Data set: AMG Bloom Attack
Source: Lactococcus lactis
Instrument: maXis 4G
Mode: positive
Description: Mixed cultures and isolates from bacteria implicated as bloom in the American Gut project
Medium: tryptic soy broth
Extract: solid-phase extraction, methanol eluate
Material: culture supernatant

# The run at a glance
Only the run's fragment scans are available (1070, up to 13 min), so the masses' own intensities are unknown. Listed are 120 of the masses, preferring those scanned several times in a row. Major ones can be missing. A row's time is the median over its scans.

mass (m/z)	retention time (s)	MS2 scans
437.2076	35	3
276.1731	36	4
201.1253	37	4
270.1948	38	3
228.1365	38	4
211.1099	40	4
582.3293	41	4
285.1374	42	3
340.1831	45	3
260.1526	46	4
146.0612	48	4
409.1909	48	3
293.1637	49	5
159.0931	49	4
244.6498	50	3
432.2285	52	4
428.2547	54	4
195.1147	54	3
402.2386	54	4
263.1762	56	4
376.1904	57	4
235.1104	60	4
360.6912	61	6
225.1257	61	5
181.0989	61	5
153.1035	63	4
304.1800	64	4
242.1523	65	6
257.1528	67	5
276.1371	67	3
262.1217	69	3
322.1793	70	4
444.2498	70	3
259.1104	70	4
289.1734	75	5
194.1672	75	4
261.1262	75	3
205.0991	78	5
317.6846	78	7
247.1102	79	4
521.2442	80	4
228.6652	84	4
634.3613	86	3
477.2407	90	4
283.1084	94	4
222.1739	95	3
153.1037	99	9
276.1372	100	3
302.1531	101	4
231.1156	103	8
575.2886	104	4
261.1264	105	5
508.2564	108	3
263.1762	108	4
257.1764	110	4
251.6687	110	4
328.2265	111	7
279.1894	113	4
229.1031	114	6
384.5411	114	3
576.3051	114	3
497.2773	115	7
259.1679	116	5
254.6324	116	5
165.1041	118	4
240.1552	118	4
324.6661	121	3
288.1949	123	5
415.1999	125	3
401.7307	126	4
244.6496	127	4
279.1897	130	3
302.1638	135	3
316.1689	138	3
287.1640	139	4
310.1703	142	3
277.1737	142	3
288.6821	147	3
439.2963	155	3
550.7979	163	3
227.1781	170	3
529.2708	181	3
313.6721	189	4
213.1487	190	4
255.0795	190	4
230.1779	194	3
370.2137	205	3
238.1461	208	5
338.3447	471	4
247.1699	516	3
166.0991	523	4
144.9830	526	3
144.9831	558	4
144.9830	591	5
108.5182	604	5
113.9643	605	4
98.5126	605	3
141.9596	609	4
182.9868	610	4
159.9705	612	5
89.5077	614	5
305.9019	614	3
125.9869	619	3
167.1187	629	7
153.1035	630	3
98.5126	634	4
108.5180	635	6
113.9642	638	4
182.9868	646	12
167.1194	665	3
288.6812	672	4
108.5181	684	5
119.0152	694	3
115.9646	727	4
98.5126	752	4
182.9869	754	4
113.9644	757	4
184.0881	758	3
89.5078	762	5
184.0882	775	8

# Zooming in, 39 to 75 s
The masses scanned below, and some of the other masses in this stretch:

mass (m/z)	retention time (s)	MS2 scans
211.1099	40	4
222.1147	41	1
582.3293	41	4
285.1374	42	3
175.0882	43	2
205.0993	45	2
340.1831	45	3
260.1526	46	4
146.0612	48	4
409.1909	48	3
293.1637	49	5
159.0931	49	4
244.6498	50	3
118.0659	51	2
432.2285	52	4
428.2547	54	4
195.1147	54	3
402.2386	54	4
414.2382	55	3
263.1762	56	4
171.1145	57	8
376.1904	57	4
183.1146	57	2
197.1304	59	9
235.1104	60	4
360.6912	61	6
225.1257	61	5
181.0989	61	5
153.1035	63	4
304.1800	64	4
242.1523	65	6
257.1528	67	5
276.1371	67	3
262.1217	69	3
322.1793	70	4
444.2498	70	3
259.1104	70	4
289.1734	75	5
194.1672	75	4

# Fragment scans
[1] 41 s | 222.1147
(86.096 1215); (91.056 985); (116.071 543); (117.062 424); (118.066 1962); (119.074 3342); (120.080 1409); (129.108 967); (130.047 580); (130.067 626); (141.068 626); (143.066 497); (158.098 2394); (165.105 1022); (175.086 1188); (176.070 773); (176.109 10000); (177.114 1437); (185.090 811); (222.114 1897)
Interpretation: Best ion formula, uncertain: C12H16NO3+.

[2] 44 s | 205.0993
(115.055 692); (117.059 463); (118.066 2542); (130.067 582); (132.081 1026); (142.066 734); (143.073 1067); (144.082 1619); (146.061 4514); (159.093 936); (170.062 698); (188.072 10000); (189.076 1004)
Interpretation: Composition C11H13N2O2+; not identified further. A better scan would help confirm this.

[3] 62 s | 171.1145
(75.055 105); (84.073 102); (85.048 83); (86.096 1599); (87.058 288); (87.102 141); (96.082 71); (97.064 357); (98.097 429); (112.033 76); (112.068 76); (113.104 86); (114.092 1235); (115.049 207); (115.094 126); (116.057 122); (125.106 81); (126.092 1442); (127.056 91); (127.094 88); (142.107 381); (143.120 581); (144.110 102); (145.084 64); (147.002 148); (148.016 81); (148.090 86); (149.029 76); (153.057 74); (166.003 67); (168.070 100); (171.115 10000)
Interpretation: Mass differences fit CO to 143.120, CH3NO to 126.092. Fragments with one fitting formula: 98.097 C6H12N+, 86.096 C5H12N+. Ranked ion formulas (unconfirmed): C8H15N2O2+, score 0.26. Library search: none.

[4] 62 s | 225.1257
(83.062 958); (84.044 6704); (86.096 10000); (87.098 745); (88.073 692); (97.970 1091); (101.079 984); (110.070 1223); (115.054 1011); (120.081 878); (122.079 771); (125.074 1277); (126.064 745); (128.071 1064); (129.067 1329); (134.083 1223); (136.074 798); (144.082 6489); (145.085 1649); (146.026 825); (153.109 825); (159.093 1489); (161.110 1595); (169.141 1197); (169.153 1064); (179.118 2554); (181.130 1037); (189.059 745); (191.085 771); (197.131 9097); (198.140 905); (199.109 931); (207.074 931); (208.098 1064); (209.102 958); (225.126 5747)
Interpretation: Mass differences fit NH3 to 208.098, CO to 197.131, CH2O2 to 179.118, CH2O2 + H2O to 161.110. Fragments with one fitting formula: 86.096 C5H12N+, 83.062 C4H7N2+. No formula scored well. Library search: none.

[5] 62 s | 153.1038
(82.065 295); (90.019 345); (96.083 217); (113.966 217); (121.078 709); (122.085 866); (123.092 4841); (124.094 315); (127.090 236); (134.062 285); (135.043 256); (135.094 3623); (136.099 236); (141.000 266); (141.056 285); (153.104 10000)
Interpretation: Mass differences fit CH2O to 123.092, CH4O to 121.078. Fragments with one fitting formula: 123.092 C7H11N2+. No formula scored well. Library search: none.

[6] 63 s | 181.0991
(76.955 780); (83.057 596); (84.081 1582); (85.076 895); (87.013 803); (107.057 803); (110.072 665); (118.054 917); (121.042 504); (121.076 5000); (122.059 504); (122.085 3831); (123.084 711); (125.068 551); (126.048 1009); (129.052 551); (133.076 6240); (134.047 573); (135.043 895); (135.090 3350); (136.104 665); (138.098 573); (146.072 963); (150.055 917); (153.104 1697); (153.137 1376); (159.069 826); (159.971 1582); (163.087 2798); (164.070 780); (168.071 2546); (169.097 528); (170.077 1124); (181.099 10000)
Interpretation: Mass differences fit H2O to 163.087, CO to 153.104, C2H4O2 to 121.076. Ranked ion formulas (unconfirmed): C9H13N2O2+, score 0.56. If right, neutral C9H12N2O2, [M+H]+. Assuming C9H13N2O2+: assigned product ions: 164.070 C9H10NO2+, 163.087 C9H11N2O+, 150.055 C8H8NO2+, 135.090 C8H11N2+, 135.043 C8H7O2+, 133.076 C8H9N2+, 122.059 C7H8NO+, 121.076 C7H9N2+, 85.076 C4H9N2+, 84.081 C5H10N+. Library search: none.

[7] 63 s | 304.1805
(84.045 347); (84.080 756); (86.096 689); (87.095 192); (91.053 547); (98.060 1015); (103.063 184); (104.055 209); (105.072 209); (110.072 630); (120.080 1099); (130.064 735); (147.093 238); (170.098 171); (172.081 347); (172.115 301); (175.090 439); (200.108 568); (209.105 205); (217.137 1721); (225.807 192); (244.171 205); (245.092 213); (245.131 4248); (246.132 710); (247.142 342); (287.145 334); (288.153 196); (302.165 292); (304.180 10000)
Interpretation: Fragments with one fitting formula: 86.096 C5H12N+, 84.080 C5H10N+, 84.045 C4H6NO+. No formula scored well. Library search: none.

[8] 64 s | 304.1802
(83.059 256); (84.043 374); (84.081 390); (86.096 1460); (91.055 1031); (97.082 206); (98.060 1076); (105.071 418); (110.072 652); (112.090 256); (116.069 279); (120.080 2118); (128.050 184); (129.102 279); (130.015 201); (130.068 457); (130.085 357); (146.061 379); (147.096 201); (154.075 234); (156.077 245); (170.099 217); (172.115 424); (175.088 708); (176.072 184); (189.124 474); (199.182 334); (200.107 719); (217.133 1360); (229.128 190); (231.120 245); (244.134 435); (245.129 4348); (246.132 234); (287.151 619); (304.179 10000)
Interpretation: Best ion formula, uncertain: C15H22N5O2+. A better scan would help confirm this.
Peak formulas, by exact mass:
83.059 C4H7N2+
84.081 C5H10N+
86.096 C5H12N+
91.055 C7H7+
98.060 C5H8NO+
105.071 C8H9+ (C7H13N5O2 lost)
110.072 C5H8N3+ (C10H14N2O2 lost)
120.080 C8H10N+ (C7H12N4O2 lost)
128.050 C9H6N+ (C6H16N4O2 lost)
129.102 C6H13N2O+ (C9H9N3O lost)
130.085 C6H12NO2+ (C9H10N4 lost)
146.061 C9H8NO+ (C6H14N4O lost)
156.077 C6H10N3O2+ (C9H12N2 lost)
175.088 C10H11N2O+ (C5H11N3O lost)
200.107 C13H14NO+ (C2H8N4O lost)
217.133 C13H17N2O+ (C2H5N3O lost)
245.129 C14H17N2O2+ (CH5N3 lost)
287.151 C15H19N4O2+ (NH3 lost)
304.179 precursor
Chance of each structure for C15H21N5O2 [M+H]+:
47% N=C(N)NCCCC1NC(=O)C(Cc2ccccc2)NC1=O
53% not listed

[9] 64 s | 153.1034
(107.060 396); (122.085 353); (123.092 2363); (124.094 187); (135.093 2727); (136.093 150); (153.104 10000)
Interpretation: Mass differences fit H2O to 135.093, CH2O to 123.092, C2H6O to 107.060. Ranked ion formulas (unconfirmed): C8H13N2O+, score 0.55. If right, neutral C8H12N2O, [M+H]+. Assuming C8H13N2O+: peaks explained: 135.093 C8H11N2+, 123.092 C7H11N2+, 107.060 C6H7N2+. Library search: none.

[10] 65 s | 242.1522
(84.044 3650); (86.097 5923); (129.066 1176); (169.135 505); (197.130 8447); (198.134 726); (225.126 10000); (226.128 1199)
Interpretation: Composition C11H20N3O3+; not identified further.

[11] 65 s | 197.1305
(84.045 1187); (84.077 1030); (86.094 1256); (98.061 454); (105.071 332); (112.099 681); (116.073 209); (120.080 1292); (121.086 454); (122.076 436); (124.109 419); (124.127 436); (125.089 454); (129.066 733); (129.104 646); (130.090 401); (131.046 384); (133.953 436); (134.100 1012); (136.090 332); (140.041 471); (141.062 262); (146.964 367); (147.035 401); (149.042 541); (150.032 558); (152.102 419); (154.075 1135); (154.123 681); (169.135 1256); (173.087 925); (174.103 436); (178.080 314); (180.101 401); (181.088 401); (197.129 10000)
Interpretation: Composition C10H17N2O2+; not identified further. A better scan would help confirm this.

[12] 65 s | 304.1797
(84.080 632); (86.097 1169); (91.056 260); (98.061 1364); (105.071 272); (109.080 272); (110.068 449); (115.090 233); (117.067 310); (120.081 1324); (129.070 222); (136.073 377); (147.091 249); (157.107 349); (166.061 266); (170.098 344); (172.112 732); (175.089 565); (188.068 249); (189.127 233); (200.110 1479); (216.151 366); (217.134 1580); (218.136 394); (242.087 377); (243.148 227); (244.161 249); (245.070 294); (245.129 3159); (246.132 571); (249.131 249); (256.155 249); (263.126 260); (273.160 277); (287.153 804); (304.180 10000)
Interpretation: Mass differences fit NH3 to 287.153. Fragments with one fitting formula: 129.070 C10H9+, 86.097 C5H12N+, 84.080 C5H10N+. No formula scored well. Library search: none.

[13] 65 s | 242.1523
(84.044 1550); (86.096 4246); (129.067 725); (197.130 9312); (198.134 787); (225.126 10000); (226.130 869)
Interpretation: Composition C11H20N3O3+; not identified further. A better scan would help confirm this.

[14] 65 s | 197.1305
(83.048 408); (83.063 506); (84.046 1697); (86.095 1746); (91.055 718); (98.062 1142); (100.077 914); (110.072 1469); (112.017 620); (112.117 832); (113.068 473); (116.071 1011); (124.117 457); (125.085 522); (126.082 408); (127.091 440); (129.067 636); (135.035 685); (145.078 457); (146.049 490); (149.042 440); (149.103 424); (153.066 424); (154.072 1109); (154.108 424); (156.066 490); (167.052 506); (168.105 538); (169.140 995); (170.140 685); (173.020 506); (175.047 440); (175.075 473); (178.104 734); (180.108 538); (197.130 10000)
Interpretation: Best ion formula, uncertain: C10H17N2O2+. A better scan would help confirm this.

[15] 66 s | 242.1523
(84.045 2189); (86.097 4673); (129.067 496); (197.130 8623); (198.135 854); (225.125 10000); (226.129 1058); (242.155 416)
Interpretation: Tentatively CC(C)CC1NC(=O)C(CCC(N)=O)NC1=O or a related isomer (C11H19N3O3, [M+H]+). Likely class: Carboxylic acids and derivatives.
Peak formulas, by exact mass:
84.045 C4H6NO+ (C7H14N2O2 lost)
86.097 C5H12N+ (C6H8N2O3 lost)
129.067 C5H9N2O2+ (C6H11NO lost)
225.125 C11H17N2O3+ (NH3 lost)

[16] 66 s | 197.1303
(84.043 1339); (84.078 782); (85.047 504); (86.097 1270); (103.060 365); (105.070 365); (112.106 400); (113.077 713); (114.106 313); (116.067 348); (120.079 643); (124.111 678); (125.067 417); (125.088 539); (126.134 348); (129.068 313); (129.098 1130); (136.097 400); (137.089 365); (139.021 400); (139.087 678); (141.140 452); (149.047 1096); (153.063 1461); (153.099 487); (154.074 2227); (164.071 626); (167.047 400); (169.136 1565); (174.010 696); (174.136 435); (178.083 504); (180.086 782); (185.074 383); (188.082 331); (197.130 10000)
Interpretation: Mass differences fit C5H8 to 129.068. Fragments with one fitting formula: 105.070 C8H9+, 86.097 C5H12N+. No formula scored well. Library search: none.

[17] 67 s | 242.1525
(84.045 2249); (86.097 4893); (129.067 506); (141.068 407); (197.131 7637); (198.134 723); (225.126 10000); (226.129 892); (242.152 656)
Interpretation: Composition C11H20N3O3+; not identified further. A better scan would help confirm this.

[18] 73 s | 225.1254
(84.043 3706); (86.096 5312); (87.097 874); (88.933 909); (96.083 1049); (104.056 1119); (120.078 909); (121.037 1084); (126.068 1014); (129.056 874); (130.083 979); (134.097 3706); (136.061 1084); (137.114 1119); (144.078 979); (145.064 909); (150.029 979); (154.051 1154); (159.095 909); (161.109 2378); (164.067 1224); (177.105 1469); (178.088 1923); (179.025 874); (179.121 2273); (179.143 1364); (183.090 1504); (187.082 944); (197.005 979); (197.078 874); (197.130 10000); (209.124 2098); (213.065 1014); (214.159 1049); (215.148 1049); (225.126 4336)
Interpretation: Elutes with scan 15, and together they fit one molecule, C11H19N3O3, as [M+H]+ there and [M+H-NH3]+ here. That would make the ion C11H17N2O3+.
Peak formulas, by exact mass:
84.043 C4H6NO+ (C7H11NO2 lost)
86.096 C5H12N+ (C6H5NO3 lost)
134.097 C9H12N+ (C2H5NO3 lost)
145.064 C10H9O+
154.051 C7H8NO3+ (C4H9N lost)
197.130 C10H17N2O2+ (CO lost)
Chance of each structure for C11H18N2O4 [M+H-H2O]+:
15% Pyroglutamylleucine, CC(C)CC(NC(=O)C1CCC(=O)N1)C(=O)O
5% CC(C)CC1NC(=O)C(CCC(=O)O)NC1=O
4% 3-(5-butan-2-yl-3,6-dioxopiperazin-2-yl)propanoic acid, CCC(C)C1NC(=O)C(CCC(=O)O)NC1=O
76% not listed

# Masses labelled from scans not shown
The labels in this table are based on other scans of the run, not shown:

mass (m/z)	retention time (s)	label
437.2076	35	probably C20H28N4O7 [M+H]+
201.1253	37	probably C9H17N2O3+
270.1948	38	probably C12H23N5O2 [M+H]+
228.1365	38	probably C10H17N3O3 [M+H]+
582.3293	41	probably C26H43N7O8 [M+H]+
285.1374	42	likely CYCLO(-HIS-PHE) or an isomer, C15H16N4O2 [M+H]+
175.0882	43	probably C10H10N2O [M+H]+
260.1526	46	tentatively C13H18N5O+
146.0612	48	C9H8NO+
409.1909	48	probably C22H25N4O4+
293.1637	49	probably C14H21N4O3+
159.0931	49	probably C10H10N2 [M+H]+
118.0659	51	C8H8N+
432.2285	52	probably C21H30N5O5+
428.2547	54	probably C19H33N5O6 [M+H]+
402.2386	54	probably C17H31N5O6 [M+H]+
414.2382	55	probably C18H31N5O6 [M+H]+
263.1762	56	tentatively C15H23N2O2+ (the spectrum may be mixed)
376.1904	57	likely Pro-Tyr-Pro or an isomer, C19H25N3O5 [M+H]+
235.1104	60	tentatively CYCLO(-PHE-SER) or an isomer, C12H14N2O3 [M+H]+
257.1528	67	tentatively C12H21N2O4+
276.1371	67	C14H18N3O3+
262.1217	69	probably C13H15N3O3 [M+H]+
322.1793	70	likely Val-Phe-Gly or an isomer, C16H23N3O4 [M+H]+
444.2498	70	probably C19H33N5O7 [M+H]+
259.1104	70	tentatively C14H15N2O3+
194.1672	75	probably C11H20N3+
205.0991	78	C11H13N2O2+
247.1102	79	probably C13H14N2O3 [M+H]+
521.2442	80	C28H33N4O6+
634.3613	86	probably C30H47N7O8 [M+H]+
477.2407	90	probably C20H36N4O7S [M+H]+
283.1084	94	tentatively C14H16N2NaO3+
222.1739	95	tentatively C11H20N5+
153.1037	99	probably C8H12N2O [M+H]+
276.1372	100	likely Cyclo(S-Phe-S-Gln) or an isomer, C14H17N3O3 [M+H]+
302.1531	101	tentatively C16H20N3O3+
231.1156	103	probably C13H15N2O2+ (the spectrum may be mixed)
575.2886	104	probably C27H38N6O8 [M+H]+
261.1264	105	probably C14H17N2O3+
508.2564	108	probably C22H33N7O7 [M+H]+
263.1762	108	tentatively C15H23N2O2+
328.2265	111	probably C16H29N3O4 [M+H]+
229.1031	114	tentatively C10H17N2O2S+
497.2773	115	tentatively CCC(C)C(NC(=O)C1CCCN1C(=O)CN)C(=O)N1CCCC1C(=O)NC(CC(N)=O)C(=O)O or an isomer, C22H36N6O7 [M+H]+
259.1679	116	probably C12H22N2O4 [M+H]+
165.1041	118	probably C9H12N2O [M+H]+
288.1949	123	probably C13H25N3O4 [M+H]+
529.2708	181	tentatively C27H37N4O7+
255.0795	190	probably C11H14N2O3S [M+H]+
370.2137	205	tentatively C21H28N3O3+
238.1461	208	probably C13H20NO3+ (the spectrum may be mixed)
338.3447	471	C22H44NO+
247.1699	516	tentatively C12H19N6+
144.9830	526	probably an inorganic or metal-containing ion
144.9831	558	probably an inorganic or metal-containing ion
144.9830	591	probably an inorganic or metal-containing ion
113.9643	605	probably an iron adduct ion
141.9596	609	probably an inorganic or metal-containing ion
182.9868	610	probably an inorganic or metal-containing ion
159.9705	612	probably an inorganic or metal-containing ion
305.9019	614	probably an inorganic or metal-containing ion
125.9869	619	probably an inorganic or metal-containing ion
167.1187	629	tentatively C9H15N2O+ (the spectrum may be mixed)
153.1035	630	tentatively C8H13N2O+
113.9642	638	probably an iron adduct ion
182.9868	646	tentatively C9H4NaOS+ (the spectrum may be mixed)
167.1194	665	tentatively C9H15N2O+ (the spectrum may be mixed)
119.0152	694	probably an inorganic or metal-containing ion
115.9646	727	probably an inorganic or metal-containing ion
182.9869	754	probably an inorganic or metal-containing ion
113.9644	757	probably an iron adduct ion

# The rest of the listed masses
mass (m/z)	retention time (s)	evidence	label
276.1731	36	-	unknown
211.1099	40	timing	probably [M+H-NH3]+ of the molecule that gives 228.1365 (C10H17N3O3)
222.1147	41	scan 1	tentatively C12H16NO3+
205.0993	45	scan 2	probably C11H13N2O2+
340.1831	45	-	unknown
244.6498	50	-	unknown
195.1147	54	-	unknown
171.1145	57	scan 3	unknown
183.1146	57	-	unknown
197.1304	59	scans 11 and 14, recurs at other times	probably C10H17N2O2+ (perhaps background, or a peak's tail)
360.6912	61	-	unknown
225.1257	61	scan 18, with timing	probably [M+H-NH3]+ of the molecule that gives 242.1523 (tentatively CC(C)CC1NC(=O)C(CCC(N)=O)NC1=O or an isomer)
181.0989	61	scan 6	unknown
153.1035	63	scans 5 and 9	unknown
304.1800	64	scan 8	tentatively C15H22N5O2+
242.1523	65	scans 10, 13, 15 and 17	tentatively CC(C)CC1NC(=O)C(CCC(N)=O)NC1=O or an isomer, C11H19N3O3 [M+H]+
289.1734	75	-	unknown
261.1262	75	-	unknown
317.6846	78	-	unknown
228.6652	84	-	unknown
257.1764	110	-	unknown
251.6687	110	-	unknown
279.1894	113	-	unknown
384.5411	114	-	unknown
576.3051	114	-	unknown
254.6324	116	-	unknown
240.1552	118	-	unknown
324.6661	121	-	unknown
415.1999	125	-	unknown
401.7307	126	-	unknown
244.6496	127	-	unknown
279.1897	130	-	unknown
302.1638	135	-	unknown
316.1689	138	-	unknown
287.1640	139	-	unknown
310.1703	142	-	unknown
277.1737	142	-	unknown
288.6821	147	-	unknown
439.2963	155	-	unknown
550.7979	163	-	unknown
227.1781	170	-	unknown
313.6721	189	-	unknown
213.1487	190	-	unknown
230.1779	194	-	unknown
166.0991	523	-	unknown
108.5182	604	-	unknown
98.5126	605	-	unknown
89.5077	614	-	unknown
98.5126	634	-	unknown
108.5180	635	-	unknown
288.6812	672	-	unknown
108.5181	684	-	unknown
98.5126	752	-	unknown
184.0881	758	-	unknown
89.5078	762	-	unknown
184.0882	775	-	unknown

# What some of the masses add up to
- At 38 s, 2 masses probably come from one molecule, C10H17N3O3: 228.1365 [M+H]+ and 211.1099 [M+H-NH3]+.
- At 65 s, 2 masses probably come from one molecule, tentatively CC(C)CC1NC(=O)C(CCC(N)=O)NC1=O or an isomer (C11H19N3O3): 242.1523 [M+H]+ and 225.1257 [M+H-NH3]+.